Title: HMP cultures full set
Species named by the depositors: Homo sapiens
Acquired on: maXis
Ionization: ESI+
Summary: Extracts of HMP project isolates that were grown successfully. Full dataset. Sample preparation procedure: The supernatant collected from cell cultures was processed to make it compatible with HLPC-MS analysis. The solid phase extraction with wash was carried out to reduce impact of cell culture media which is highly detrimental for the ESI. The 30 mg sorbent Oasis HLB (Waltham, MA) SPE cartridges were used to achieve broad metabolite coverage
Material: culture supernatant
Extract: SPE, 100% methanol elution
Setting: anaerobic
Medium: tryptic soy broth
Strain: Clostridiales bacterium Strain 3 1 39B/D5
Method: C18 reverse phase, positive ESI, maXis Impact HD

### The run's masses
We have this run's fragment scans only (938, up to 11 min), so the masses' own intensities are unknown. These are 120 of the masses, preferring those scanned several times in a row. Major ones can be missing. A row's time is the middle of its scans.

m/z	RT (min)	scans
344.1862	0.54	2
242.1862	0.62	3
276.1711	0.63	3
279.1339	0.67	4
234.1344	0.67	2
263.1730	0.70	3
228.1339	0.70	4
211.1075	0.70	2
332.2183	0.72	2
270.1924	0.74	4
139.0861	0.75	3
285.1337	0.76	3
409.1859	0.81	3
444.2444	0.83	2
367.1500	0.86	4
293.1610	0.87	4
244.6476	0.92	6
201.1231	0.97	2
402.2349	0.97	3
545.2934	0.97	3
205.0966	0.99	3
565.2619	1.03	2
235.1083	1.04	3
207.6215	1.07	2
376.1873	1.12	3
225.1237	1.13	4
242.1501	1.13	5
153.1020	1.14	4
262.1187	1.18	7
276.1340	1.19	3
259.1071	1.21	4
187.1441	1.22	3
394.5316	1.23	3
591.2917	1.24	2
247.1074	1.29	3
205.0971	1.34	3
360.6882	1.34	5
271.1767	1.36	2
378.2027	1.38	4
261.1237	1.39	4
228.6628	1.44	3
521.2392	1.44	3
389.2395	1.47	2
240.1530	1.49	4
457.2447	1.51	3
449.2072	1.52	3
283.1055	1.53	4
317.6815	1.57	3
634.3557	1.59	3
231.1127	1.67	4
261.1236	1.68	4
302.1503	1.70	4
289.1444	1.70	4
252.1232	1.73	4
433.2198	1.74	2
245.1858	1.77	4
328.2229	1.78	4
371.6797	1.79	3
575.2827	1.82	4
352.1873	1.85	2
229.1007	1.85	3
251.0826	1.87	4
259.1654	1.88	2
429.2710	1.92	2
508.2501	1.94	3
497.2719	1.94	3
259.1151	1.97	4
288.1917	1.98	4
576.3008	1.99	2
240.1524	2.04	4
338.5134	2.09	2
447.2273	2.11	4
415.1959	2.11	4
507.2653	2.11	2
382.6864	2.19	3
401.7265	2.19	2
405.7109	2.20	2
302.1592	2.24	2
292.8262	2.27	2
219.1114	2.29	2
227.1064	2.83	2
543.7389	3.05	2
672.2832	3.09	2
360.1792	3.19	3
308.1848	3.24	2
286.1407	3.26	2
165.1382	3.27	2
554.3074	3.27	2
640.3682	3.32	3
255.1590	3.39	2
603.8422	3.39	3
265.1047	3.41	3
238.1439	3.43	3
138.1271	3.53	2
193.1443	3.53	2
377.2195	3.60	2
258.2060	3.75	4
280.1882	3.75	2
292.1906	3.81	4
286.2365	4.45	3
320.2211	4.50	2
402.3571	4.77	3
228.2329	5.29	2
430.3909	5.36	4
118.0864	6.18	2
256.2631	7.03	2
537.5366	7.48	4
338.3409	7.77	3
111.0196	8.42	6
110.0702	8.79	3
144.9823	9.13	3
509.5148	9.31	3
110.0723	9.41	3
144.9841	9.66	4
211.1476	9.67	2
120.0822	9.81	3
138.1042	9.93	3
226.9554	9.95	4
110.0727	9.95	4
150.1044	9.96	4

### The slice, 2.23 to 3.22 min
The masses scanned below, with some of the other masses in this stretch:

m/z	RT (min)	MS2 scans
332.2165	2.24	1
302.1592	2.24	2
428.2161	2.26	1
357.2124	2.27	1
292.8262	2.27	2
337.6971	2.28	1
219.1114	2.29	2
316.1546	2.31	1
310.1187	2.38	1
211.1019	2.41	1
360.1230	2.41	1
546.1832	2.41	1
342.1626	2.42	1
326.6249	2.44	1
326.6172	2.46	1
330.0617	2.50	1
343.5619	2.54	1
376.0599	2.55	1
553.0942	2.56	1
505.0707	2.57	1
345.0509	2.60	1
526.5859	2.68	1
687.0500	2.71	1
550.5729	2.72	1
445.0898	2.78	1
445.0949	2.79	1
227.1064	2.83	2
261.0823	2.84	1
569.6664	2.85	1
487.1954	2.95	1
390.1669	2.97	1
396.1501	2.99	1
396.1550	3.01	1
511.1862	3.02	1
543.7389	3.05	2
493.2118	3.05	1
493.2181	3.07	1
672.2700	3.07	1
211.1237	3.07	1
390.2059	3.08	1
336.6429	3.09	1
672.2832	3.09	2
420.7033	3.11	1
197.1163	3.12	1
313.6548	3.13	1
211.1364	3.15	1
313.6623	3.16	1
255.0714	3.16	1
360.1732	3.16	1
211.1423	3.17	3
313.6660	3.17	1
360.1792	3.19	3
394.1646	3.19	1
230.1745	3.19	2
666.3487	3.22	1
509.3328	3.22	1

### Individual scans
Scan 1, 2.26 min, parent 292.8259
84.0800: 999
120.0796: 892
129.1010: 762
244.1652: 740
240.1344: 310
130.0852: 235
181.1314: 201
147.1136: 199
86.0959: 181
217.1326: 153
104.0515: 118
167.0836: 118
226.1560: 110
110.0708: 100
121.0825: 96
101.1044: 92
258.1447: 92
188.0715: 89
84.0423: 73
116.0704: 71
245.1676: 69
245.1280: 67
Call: Low-mass fragments fit 86.0959 C5H12N+, 84.0800 C5H10N+. Commonly read as 86.0959 (leucine or isoleucine immonium), 84.0800 (lysine or pipecolate immonium), though other structures fit. No confident formula. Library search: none.

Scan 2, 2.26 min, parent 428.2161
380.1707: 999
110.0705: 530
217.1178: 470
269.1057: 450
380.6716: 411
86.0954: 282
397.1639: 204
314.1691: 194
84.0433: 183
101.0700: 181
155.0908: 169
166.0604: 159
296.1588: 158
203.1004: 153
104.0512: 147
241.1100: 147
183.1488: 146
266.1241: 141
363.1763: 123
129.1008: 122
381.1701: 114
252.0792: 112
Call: Low-mass fragments fit 101.0700 C4H9N2O+, 86.0954 C5H12N+. Commonly read as 86.0954 (leucine or isoleucine immonium), though other structures fit. No confident formula. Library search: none.

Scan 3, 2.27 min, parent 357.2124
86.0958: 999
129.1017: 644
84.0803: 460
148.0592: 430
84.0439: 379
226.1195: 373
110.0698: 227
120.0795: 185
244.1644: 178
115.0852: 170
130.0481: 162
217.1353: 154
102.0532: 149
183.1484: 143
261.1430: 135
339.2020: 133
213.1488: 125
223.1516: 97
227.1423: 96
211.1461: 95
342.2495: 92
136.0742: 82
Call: Ion C16H29N4O5+, likely [M+H]+ of C16H28N4O5; structure open.
Peak assignments:
- 84.0439 C4H6NO+
- 84.0803 C5H10N+
- 86.0958 C5H12N+
- 110.0698 C5H8N3+
- 115.0852 C5H11N2O+
- 120.0795 C8H10N+
- 129.1017 C6H13N2O+
- 136.0742 C8H10NO+
- 148.0592 C5H10NO4+
- 183.1484 C10H19N2O+
- 213.1488 C12H21O3+
- 244.1644 C11H22N3O3+
- 261.1430 C11H21N2O5+ (C5H8N2 lost)
- 339.2020 C16H27N4O4+ (H2O lost)

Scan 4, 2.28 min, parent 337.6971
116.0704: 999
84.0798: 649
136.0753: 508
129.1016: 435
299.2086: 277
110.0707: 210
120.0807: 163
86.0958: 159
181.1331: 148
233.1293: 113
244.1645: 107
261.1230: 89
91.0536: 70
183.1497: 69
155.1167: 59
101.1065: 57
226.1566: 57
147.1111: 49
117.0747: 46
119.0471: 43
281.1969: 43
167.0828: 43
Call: Low-mass fragments fit 120.0807 C8H10N+, 116.0704 C5H10NO2+, 101.1065 C5H13N2+, 91.0536 C7H7+, 86.0958 C5H12N+, 84.0798 C5H10N+. Commonly read as 120.0807 (phenylalanine immonium), 86.0958 (leucine or isoleucine immonium), 84.0798 (lysine or pipecolate immonium), though other structures fit. No confident formula. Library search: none.

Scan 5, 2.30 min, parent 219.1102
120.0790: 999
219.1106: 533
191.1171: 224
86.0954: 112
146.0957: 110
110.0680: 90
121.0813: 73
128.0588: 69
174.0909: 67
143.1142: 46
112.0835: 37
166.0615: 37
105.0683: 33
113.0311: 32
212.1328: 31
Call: Low-mass fragments fit 146.0957 C10H12N+, 86.0954 C5H12N+. No confident formula. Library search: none.

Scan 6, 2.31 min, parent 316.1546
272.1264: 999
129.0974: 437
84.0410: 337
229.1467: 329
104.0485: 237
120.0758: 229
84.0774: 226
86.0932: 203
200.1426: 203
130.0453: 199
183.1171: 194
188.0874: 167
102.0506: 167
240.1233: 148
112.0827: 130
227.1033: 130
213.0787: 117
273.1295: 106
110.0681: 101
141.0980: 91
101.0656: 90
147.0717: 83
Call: Low-mass fragments fit 104.0485 C7H6N+. No confident formula. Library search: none.

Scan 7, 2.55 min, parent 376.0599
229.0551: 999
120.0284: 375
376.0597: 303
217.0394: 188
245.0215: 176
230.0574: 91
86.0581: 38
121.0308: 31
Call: Candidate ion formulas, none certain: C16H14N3O6S+, score 0.59. Top candidate: [M+H]+ of C16H13N3O6S. Assuming C16H14N3O6S+: assigned ions: 245.0215 C8H9N2O5S+, 120.0284 C3H6NO4+. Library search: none.

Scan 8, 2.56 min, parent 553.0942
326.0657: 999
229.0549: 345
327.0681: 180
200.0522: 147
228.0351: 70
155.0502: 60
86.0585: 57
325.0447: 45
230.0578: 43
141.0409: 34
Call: Low-mass fragments fit 86.0585 C4H8NO+. Candidate ion formulas, none certain: C14H27N4O15P2+, score 0.15. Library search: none.

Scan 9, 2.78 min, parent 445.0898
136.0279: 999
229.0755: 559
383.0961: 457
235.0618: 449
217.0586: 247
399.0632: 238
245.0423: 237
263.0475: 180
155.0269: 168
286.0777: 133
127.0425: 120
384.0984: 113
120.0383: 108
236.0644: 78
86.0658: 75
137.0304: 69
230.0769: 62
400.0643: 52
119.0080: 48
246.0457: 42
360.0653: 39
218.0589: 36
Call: Tentative composition C26H13N4O4+. Possibly formed in the source.

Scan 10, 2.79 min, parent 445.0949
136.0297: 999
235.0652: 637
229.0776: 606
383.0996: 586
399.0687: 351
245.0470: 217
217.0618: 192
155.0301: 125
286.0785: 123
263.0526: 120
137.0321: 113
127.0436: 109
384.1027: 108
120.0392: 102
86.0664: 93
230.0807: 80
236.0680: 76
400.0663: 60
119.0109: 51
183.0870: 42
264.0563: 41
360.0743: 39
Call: Tentative composition C26H13N4O4+. Possibly formed in the source.

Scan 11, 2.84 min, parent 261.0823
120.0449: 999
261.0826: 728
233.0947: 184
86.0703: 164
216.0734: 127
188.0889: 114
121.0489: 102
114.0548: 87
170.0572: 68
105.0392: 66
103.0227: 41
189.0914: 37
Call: Low-mass fragments fit 86.0703 C3H8N3+. Candidate ion formulas, none certain: C8H13N4O6+, score 0.11. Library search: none.

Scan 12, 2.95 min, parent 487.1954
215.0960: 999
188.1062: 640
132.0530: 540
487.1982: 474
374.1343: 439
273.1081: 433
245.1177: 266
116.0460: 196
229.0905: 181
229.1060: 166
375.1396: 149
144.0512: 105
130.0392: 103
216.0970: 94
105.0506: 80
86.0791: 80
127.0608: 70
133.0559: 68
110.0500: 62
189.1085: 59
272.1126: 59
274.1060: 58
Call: Candidate ion formulas, none certain: C25H26F3N4O3+, score 0.10. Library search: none.

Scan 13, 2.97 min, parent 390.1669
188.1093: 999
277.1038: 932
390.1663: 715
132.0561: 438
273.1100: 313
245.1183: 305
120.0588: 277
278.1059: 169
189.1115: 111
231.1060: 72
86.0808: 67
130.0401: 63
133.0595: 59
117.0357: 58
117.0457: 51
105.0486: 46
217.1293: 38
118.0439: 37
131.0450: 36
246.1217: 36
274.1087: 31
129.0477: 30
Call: Candidate ion formulas, none certain: C16H28N3O6S+, score 0.09. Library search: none.

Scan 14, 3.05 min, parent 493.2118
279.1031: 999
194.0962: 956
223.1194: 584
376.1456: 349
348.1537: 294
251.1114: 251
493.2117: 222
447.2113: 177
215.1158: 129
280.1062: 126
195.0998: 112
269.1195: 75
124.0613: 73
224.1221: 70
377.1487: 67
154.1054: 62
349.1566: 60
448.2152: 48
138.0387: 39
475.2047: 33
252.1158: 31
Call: Candidate ion formulas, none certain: C23H33N4O6S+, score 0.15. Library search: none.

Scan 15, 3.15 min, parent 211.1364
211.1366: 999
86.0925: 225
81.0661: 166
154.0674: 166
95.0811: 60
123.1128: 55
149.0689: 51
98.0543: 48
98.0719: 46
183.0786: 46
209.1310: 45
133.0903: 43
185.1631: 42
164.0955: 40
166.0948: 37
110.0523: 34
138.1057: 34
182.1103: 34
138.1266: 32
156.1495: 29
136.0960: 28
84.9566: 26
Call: Low-mass fragments fit 138.1266 C9H16N+. No confident formula. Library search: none.

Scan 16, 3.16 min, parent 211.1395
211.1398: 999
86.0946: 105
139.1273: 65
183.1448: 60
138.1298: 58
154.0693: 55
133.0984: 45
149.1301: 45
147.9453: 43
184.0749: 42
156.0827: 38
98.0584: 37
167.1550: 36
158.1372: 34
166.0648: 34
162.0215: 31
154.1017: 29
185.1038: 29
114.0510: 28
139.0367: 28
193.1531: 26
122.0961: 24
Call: Losses from the precursor: CO to 183.1448. No confident formula. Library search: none.

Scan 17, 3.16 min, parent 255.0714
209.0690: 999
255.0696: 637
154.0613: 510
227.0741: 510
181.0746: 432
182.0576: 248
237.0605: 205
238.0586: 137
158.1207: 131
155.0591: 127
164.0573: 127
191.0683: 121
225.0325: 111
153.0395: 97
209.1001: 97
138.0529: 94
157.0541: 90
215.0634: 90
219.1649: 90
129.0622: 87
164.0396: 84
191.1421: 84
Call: Losses from the precursor: H2O to 237.0605. No confident formula. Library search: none.

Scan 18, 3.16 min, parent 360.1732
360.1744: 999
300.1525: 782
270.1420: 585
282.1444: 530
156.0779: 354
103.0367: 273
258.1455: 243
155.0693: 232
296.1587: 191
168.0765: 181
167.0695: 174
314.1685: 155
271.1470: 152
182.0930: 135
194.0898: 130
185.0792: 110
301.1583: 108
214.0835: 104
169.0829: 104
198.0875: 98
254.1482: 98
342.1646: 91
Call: Losses from the precursor: C2H4O2 to 300.1525. Candidate ion formulas, none certain: C13H27N3NaO7+, score 0.13. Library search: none.

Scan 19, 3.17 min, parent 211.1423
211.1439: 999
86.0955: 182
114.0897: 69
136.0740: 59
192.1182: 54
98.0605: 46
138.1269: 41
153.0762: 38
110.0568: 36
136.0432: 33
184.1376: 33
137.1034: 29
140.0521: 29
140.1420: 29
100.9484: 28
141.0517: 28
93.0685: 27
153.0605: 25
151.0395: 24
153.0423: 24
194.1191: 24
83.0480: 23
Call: Composition C11H19N2O2+; not identified further. A better scan would help confirm this.

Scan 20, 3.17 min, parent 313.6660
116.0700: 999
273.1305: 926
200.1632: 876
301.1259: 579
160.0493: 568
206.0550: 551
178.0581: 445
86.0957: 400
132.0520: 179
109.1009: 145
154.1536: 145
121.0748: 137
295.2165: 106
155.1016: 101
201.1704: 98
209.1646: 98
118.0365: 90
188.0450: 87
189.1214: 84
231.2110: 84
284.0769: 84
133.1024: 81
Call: Low-mass fragments fit 109.1009 C8H13+, 86.0957 C5H12N+. Commonly read as 86.0957 (leucine or isoleucine immonium), though other structures fit. No confident formula. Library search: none.

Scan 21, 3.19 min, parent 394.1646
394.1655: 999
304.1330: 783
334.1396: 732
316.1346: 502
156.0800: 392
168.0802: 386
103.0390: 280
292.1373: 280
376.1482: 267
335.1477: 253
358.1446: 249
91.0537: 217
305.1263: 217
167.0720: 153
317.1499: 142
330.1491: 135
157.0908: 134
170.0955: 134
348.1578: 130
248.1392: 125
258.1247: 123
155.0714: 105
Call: Tentative composition C23H24NO5+.
Peak assignments:
- 91.0537 C7H7+
- 103.0390 C4H7O3+
- 155.0714 C11H9N+•
- 156.0800 C11H10N+
- 167.0720 C12H9N+•
- 168.0802 C12H10N+
- 170.0955 C12H12N+
- 248.1392 C15H20O3+•
- 258.1247 C19H16N+
- 304.1330 C20H18NO2+ (C3H6O3 lost)
- 305.1263 C16H19NO5+•
- 317.1499 C22H21O2+ (CH3NO3 lost)
- 330.1491 C22H20NO2+ (CH2O2 + H2O lost)
- 334.1396 C21H20NO3+ (C2H4O2 lost)
- 335.1477 C21H21NO3+•
- 348.1578 C22H22NO3+ (CH2O2 lost)
- 358.1446 C23H20NO3+ (2 H2O lost)
- 394.1655 precursor

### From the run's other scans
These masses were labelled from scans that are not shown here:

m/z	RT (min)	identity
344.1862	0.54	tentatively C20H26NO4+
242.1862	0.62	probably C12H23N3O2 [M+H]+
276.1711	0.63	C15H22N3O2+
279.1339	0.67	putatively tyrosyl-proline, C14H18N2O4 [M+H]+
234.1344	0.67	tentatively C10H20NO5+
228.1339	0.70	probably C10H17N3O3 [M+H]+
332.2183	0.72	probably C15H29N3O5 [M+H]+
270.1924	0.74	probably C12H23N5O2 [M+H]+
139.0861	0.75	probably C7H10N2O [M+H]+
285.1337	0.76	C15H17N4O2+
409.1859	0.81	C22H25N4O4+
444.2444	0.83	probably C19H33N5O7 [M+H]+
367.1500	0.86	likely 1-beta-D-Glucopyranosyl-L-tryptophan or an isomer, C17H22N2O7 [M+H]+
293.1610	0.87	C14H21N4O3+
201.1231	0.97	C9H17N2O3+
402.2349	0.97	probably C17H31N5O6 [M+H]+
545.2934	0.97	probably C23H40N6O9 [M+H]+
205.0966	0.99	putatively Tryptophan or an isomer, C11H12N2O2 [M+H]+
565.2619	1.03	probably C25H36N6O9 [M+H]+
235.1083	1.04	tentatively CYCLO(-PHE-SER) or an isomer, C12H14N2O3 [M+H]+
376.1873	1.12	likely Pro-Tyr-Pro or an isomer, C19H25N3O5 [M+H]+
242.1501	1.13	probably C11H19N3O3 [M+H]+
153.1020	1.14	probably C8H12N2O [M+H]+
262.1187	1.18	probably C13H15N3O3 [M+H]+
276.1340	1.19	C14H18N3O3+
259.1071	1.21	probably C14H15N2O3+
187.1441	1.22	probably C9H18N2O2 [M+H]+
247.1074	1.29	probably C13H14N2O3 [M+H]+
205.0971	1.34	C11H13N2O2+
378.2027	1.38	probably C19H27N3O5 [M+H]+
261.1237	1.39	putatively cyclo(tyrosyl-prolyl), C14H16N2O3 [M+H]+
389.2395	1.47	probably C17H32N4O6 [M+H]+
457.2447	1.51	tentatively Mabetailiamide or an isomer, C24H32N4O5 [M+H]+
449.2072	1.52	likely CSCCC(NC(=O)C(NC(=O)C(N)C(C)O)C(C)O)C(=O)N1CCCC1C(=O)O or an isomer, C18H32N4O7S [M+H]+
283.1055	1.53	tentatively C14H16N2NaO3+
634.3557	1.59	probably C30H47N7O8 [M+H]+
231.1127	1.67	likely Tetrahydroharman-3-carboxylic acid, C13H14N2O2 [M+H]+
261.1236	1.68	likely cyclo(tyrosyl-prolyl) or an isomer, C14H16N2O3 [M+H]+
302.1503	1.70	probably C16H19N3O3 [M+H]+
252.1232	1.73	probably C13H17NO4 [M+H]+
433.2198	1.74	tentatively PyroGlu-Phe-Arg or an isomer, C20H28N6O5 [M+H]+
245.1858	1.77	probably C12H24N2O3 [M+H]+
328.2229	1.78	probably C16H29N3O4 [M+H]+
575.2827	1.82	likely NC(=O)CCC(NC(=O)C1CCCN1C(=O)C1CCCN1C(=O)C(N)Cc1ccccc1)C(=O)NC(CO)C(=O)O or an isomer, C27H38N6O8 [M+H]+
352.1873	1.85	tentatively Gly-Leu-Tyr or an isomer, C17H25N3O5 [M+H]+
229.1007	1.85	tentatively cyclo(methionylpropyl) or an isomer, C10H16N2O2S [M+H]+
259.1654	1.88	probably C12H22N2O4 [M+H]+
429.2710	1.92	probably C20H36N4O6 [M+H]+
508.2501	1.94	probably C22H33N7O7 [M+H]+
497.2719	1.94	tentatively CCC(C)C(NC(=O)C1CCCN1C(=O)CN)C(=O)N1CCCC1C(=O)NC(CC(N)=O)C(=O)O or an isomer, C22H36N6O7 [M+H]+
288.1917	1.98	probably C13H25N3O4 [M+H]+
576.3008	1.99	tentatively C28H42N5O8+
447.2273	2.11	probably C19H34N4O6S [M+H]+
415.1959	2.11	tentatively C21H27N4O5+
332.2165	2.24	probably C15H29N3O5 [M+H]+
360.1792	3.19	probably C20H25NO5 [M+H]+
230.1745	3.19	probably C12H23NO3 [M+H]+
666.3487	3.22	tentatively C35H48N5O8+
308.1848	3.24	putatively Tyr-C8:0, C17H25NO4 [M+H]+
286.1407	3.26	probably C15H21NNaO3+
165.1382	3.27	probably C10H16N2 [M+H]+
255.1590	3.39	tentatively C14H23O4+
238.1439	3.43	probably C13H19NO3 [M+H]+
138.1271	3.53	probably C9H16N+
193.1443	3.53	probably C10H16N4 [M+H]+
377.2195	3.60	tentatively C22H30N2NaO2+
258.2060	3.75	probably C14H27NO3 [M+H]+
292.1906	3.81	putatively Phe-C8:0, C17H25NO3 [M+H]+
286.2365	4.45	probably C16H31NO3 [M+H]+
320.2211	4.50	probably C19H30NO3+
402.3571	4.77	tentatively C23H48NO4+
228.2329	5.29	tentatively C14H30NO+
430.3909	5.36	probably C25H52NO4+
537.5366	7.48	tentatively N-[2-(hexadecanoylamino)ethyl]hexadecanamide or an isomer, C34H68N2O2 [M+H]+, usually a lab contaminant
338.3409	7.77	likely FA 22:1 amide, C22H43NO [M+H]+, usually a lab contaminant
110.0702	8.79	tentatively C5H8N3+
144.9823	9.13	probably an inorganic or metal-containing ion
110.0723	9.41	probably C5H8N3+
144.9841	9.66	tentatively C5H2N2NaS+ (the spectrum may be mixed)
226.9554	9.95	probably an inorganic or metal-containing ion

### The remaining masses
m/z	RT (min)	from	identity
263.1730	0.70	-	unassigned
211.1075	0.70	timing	probably [M+H-NH3]+ of the molecule that gives 228.1339 (C10H17N3O3)
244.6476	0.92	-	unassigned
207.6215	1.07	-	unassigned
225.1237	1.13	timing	probably [M+H-NH3]+ of the molecule that gives 242.1501 (C11H19N3O3)
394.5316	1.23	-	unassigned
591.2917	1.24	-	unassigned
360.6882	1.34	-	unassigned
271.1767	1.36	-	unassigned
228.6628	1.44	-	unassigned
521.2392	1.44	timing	probably [2M+H]+ of the molecule that gives 261.1237 (putatively cyclo(tyrosyl-prolyl))
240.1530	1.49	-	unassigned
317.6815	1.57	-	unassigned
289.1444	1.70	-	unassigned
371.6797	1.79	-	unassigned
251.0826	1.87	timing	probably [M+Na]+ of the molecule that gives 229.1007 (tentatively cyclo(methionylpropyl) or an isomer)
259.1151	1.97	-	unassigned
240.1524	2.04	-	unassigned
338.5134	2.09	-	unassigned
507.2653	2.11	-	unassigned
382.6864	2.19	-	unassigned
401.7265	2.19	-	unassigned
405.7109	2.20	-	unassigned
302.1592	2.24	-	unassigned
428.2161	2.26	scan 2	unassigned
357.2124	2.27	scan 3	probably C16H28N4O5 [M+H]+
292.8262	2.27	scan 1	unassigned
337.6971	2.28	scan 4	unassigned
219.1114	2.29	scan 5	unassigned
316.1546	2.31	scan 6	unassigned
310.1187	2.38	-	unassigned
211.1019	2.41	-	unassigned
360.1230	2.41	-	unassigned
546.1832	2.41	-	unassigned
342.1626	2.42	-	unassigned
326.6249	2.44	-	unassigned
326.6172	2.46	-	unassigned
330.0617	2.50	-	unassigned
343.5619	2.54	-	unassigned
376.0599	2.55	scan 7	unassigned
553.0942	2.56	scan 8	unassigned
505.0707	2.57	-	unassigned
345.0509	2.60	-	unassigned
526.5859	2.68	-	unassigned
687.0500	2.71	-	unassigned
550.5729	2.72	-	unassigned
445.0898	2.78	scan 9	tentatively C26H13N4O4+
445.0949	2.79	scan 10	tentatively C26H13N4O4+
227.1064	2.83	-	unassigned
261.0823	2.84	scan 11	unassigned
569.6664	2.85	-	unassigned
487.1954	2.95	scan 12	unassigned
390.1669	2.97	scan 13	unassigned
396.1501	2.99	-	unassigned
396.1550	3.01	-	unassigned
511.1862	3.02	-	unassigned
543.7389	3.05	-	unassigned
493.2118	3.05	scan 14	unassigned
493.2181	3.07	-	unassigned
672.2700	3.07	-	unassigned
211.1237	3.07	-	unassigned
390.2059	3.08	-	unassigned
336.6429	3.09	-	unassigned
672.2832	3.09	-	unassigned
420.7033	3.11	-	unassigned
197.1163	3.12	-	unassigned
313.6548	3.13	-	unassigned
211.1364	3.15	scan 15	unassigned
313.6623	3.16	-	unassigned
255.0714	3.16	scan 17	unassigned
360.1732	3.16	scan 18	unassigned
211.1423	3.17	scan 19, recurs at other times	probably C11H19N2O2+ (perhaps background, or a peak's tail)
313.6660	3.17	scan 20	unassigned
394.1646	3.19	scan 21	tentatively C23H24NO5+
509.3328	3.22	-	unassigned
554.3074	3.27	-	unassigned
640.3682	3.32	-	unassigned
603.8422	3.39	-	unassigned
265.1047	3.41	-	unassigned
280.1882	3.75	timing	probably [M+Na]+ of the molecule that gives 258.2060 (C14H27NO3)
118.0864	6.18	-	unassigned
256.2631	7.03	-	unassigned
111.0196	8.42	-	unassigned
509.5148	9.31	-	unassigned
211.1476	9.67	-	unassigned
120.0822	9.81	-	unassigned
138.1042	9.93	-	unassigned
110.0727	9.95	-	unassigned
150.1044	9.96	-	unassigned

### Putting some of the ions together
- At 0.70 min, 2 masses probably come from one molecule, C10H17N3O3: 228.1339 [M+H]+ and 211.1075 [M+H-NH3]+.
- At 1.13 min, 2 masses probably come from one molecule, C11H19N3O3: 242.1501 [M+H]+ and 225.1237 [M+H-NH3]+.
- At 1.39 min, 2 masses probably come from one molecule, putatively cyclo(tyrosyl-prolyl) (C14H16N2O3): 261.1237 [M+H]+ and 521.2392 [2M+H]+.
- At 1.85 min, 2 masses probably come from one molecule, tentatively cyclo(methionylpropyl) or an isomer (C10H16N2O2S): 229.1007 [M+H]+ and 251.0826 [M+Na]+.
- At 3.75 min, 2 masses probably come from one molecule, C14H27NO3: 258.2060 [M+H]+ and 280.1882 [M+Na]+.